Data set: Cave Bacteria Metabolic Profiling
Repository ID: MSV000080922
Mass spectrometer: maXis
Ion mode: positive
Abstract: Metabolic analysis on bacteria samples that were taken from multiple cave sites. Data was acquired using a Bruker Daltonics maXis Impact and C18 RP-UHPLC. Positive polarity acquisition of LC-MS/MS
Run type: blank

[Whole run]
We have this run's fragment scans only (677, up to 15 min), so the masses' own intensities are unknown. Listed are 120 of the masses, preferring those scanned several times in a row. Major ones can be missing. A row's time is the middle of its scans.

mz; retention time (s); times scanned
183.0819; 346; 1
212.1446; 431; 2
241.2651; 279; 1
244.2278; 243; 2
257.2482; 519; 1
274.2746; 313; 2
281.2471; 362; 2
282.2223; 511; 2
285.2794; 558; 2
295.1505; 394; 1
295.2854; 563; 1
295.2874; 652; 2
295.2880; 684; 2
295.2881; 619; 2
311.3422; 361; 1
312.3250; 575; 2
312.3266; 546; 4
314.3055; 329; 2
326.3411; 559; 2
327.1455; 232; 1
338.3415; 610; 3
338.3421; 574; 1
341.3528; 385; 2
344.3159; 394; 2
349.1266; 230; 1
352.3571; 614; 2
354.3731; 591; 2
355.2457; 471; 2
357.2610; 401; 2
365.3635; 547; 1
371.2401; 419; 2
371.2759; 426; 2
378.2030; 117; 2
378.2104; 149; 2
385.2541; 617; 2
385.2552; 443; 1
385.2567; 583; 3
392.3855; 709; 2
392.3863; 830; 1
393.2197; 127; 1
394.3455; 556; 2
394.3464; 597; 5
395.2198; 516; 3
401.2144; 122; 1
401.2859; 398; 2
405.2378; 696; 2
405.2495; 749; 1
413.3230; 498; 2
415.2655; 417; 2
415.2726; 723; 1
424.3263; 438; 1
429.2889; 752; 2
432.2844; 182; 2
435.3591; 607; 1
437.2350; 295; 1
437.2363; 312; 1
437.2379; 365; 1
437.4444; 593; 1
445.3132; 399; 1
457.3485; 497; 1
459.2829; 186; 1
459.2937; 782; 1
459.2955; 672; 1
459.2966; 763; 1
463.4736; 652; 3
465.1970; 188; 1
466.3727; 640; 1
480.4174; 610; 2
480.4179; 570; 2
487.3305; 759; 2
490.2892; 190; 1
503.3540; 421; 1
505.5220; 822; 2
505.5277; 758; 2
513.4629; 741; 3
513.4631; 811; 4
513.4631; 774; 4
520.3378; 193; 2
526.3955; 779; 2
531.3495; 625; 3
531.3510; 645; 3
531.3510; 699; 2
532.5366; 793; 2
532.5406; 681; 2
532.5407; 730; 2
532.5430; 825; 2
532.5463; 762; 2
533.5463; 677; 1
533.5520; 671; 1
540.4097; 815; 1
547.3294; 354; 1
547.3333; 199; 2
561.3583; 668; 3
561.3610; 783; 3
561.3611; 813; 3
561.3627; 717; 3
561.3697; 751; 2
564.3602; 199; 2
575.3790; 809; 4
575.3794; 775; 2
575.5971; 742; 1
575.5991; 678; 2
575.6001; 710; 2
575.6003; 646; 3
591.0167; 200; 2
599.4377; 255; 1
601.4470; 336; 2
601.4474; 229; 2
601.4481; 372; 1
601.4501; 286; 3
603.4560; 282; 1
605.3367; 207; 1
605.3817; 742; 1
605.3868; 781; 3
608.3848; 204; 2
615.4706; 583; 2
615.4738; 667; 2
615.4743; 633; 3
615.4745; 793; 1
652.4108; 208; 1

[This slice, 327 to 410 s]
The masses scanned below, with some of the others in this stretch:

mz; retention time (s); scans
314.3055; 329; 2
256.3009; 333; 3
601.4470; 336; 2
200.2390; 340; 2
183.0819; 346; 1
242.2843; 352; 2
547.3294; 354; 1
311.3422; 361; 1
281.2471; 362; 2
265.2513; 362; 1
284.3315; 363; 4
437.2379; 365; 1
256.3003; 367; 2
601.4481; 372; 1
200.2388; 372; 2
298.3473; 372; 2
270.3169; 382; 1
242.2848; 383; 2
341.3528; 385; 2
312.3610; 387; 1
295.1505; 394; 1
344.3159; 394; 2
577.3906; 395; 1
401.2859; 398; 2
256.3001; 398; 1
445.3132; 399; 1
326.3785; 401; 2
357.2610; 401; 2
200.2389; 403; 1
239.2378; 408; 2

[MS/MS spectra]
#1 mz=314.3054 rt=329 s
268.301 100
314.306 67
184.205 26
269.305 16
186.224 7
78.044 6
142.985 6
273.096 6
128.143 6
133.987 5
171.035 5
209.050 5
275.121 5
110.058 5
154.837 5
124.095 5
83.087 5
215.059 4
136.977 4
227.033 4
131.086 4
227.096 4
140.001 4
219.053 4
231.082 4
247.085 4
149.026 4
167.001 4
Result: Fragments: 268.301 C18H38N+, 184.205 C12H26N+. C19H40NO2+; most likely C19H39NO2 as [M+H]+. No structure assigned.

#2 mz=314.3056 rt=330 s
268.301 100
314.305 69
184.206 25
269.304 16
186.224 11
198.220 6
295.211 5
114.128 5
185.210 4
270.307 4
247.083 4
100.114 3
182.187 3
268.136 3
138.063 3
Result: C19H40NO2+; most likely C19H39NO2 as [M+H]+. No structure assigned. This scan alone may not settle the call.

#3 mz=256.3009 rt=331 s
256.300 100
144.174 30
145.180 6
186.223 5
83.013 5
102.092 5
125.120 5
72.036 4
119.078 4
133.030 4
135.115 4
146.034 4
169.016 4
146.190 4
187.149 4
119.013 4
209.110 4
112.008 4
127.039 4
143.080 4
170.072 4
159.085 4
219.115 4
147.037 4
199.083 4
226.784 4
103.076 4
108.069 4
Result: Tentative composition C17H38N+. This scan alone may not settle the call.

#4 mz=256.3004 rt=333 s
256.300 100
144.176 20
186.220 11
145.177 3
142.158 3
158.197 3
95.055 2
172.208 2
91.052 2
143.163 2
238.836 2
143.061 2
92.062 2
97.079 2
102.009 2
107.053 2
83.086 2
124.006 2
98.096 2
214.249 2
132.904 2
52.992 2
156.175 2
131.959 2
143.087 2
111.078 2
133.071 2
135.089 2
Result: Assigned ions: 186.220 C12H28N+, 144.176 C9H22N+, 142.158 C9H20N+. Tentative composition C17H38N+. Class: Organonitrogen compounds.

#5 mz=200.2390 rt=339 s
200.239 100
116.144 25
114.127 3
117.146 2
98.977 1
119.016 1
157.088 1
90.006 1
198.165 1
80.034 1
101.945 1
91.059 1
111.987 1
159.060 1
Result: Ion formula C13H30N+; adduct and structure open. Class: Organonitrogen compounds. This scan alone may not settle the call.

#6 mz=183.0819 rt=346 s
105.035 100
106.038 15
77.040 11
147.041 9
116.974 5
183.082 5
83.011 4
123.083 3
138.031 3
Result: [M+H]+ of C13H10O; best candidate, uncertain: Benzophenone, O=C(c1ccccc1)c1ccccc1. This scan alone may not settle the call.
Chance of each structure for C13H10O [M+H]+:
Benzophenone, O=C(c1ccccc1)c1ccccc1 0.56
Carlina oxide, C(#Cc1ccco1)Cc1ccccc1 0.03
not listed 0.41

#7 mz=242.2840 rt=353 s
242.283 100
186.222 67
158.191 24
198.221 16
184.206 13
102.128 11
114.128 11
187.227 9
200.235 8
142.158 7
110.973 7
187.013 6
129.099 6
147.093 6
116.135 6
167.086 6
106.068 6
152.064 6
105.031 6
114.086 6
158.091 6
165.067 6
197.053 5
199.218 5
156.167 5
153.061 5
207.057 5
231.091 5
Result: Assigned product ions: 186.222 C12H28N+, 158.191 C10H24N+. Ion formula C16H36N+; adduct and structure open.

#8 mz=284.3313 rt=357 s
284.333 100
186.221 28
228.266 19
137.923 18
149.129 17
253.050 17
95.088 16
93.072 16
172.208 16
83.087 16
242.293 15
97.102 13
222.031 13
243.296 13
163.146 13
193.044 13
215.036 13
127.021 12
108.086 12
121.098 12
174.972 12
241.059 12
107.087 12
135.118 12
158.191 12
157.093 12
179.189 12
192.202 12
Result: Assigned product ions: 186.221 C12H28N+, 172.208 C11H26N+, 97.102 C7H13+, 83.087 C6H11+. Tentative composition C19H42N+. Much of the strong signal is not assigned to this ion.

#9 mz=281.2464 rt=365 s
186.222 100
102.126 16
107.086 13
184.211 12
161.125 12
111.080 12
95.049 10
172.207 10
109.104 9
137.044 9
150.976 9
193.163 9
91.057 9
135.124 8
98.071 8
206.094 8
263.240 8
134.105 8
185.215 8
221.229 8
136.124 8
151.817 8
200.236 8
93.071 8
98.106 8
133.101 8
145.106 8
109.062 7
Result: Tentative composition C18H33O2+. Another ion of the same compound would help confirm this. Much of the strong signal is not assigned to this ion.

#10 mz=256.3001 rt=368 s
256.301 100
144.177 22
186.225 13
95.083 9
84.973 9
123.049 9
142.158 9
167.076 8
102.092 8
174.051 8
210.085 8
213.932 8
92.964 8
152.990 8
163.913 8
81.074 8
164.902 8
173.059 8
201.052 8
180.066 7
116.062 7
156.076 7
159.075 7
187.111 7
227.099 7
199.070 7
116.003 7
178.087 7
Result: Tentative composition C17H38N+. This scan alone may not settle the call.

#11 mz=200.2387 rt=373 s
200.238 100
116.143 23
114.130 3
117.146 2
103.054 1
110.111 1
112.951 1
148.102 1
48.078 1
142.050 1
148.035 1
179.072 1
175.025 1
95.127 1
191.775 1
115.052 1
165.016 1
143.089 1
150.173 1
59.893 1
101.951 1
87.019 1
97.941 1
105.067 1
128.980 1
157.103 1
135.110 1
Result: Formula candidates: C13H30N+ 0.10. Fragments with one fitting formula: 116.143 C7H18N+.

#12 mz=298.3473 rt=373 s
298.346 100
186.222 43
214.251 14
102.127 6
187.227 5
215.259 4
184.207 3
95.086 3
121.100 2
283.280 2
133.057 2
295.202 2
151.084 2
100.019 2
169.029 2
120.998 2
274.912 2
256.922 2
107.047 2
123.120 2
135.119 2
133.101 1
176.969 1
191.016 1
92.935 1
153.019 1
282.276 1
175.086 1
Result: Fragment formulas: 214.251 C14H32N+, 186.222 C12H28N+. Tentative composition C20H44N+. Class: Organonitrogen compounds.

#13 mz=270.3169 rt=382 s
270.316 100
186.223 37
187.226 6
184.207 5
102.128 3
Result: Fragments: 186.223 C12H28N+, 184.207 C12H26N+, 102.128 C6H16N+. Ion formula C18H40N+; adduct and structure open. Class: Organonitrogen compounds.

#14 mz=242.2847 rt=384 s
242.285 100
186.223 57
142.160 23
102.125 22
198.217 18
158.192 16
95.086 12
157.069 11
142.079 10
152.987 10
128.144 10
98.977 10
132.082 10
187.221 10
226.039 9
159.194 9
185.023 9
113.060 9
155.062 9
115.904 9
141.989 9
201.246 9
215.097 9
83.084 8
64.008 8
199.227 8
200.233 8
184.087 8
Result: Fragments: 186.223 C12H28N+, 158.192 C10H24N+, 142.160 C9H20N+, 128.144 C8H18N+. Tentative composition C16H36N+.

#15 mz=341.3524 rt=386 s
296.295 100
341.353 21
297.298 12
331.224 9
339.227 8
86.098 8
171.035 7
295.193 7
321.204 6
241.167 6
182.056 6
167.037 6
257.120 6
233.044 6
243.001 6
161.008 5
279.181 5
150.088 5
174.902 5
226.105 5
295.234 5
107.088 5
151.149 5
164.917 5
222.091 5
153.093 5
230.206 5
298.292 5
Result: C21H45N2O+; most likely C21H44N2O as [M+H]+. No structure assigned. This scan alone may not settle the call.
Chance of each structure for C21H44N2O [M+H]+:
N-(3-aminopropyl)octadecanamide, CCCCCCCCCCCCCCCCCC(=O)NCCCN 0.05
N-(5-aminopentyl)hexadecanamide, CCCCCCCCCCCCCCCC(=O)NCCCCCN (in silico) 0.03
not listed 0.92

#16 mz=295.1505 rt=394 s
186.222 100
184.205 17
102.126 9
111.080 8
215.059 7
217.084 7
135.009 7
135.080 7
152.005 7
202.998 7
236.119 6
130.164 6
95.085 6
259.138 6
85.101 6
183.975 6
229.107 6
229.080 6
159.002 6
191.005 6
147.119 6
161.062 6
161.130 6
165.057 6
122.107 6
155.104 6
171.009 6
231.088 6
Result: Fragments with one fitting formula: 102.126 C6H16N+, 85.101 C6H13+.

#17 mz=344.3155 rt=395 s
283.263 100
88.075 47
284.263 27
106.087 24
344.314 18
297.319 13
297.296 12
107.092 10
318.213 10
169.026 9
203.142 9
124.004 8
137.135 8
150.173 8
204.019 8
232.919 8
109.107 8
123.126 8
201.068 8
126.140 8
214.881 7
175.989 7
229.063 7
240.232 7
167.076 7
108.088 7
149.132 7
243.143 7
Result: Assigned product ions: 283.263 C18H35O2+, 240.232 C15H30NO+, 149.132 C11H17+, 106.087 C4H12NO2+, 88.075 C4H10NO+. C20H42NO3+; most likely C20H41NO3 as [M+H]+. No structure assigned. Class: Fatty Acyls.
Chance of each structure for C20H41NO3 [M+H]+:
N,N-bis(2-hydroxyethyl)hexadecanamide, CCCCCCCCCCCCCCCC(=O)N(CCO)CCO 0.38
not listed 0.62

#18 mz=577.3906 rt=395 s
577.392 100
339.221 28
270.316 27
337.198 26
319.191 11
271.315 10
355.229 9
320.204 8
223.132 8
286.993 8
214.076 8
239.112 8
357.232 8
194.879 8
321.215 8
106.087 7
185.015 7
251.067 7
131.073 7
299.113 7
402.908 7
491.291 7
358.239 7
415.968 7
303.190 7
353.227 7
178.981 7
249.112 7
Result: Fragments with one fitting formula: 106.087 C4H12NO2+.

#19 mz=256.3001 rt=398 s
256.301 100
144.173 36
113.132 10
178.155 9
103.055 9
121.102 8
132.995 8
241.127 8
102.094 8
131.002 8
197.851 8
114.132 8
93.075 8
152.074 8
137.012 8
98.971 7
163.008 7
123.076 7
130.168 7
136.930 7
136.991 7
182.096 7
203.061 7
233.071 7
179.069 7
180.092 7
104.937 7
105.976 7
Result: Assigned product ions: 144.173 C9H22N+, 113.132 C8H17+. Tentative composition C17H38N+.

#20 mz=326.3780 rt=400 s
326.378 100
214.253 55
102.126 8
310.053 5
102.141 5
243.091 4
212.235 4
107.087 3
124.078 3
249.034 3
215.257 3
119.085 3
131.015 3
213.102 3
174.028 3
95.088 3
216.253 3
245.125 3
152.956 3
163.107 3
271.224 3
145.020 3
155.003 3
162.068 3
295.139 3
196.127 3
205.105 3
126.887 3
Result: Ion formula C22H48N+; adduct and structure open. Class: Organonitrogen compounds.

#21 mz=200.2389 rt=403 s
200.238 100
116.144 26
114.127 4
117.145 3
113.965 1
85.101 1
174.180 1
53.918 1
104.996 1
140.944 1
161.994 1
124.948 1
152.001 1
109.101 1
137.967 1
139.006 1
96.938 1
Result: Formula candidates: C13H30N+ 0.18. Fragments with one fitting formula: 116.144 C7H18N+, 114.127 C7H16N+.

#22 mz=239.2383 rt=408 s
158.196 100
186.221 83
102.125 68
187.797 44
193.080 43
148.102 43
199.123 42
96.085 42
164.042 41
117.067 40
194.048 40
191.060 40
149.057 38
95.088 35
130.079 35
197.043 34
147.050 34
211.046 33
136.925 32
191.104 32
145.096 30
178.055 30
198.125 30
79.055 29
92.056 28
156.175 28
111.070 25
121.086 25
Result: No confident match or formula.

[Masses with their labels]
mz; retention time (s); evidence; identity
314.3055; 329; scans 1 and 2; probably C19H39NO2 [M+H]+
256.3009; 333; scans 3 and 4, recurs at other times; tentatively C17H38N+ (perhaps background, or a peak's tail)
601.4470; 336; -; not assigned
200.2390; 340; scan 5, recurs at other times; probably C13H30N+ (perhaps background, or a peak's tail)
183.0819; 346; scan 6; tentatively Benzophenone, C13H10O [M+H]+, usually a lab contaminant
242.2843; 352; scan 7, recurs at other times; C16H36N+ (perhaps background, or a peak's tail)
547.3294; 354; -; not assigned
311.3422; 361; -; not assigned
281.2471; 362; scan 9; tentatively C18H33O2+ (the spectrum may be mixed)
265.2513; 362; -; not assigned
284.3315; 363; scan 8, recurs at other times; tentatively C19H42N+ (the spectrum may be mixed) (perhaps background, or a peak's tail)
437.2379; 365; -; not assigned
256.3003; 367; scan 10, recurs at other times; tentatively C17H38N+ (perhaps background, or a peak's tail)
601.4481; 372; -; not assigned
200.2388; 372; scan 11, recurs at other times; not assigned (perhaps background, or a peak's tail)
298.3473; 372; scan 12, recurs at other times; tentatively C20H44N+ (perhaps background, or a peak's tail)
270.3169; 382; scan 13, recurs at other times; C18H40N+ (perhaps background, or a peak's tail)
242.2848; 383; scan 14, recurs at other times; tentatively C16H36N+ (perhaps background, or a peak's tail)
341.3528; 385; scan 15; probably C21H44N2O [M+H]+
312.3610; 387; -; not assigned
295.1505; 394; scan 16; not assigned
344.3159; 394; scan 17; probably C20H41NO3 [M+H]+
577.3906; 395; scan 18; not assigned
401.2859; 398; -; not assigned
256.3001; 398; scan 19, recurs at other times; tentatively C17H38N+ (perhaps background, or a peak's tail)
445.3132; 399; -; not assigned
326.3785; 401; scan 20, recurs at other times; C22H48N+ (perhaps background, or a peak's tail)
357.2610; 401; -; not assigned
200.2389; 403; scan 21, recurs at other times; not assigned (perhaps background, or a peak's tail)
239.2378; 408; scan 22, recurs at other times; not assigned (perhaps background, or a peak's tail)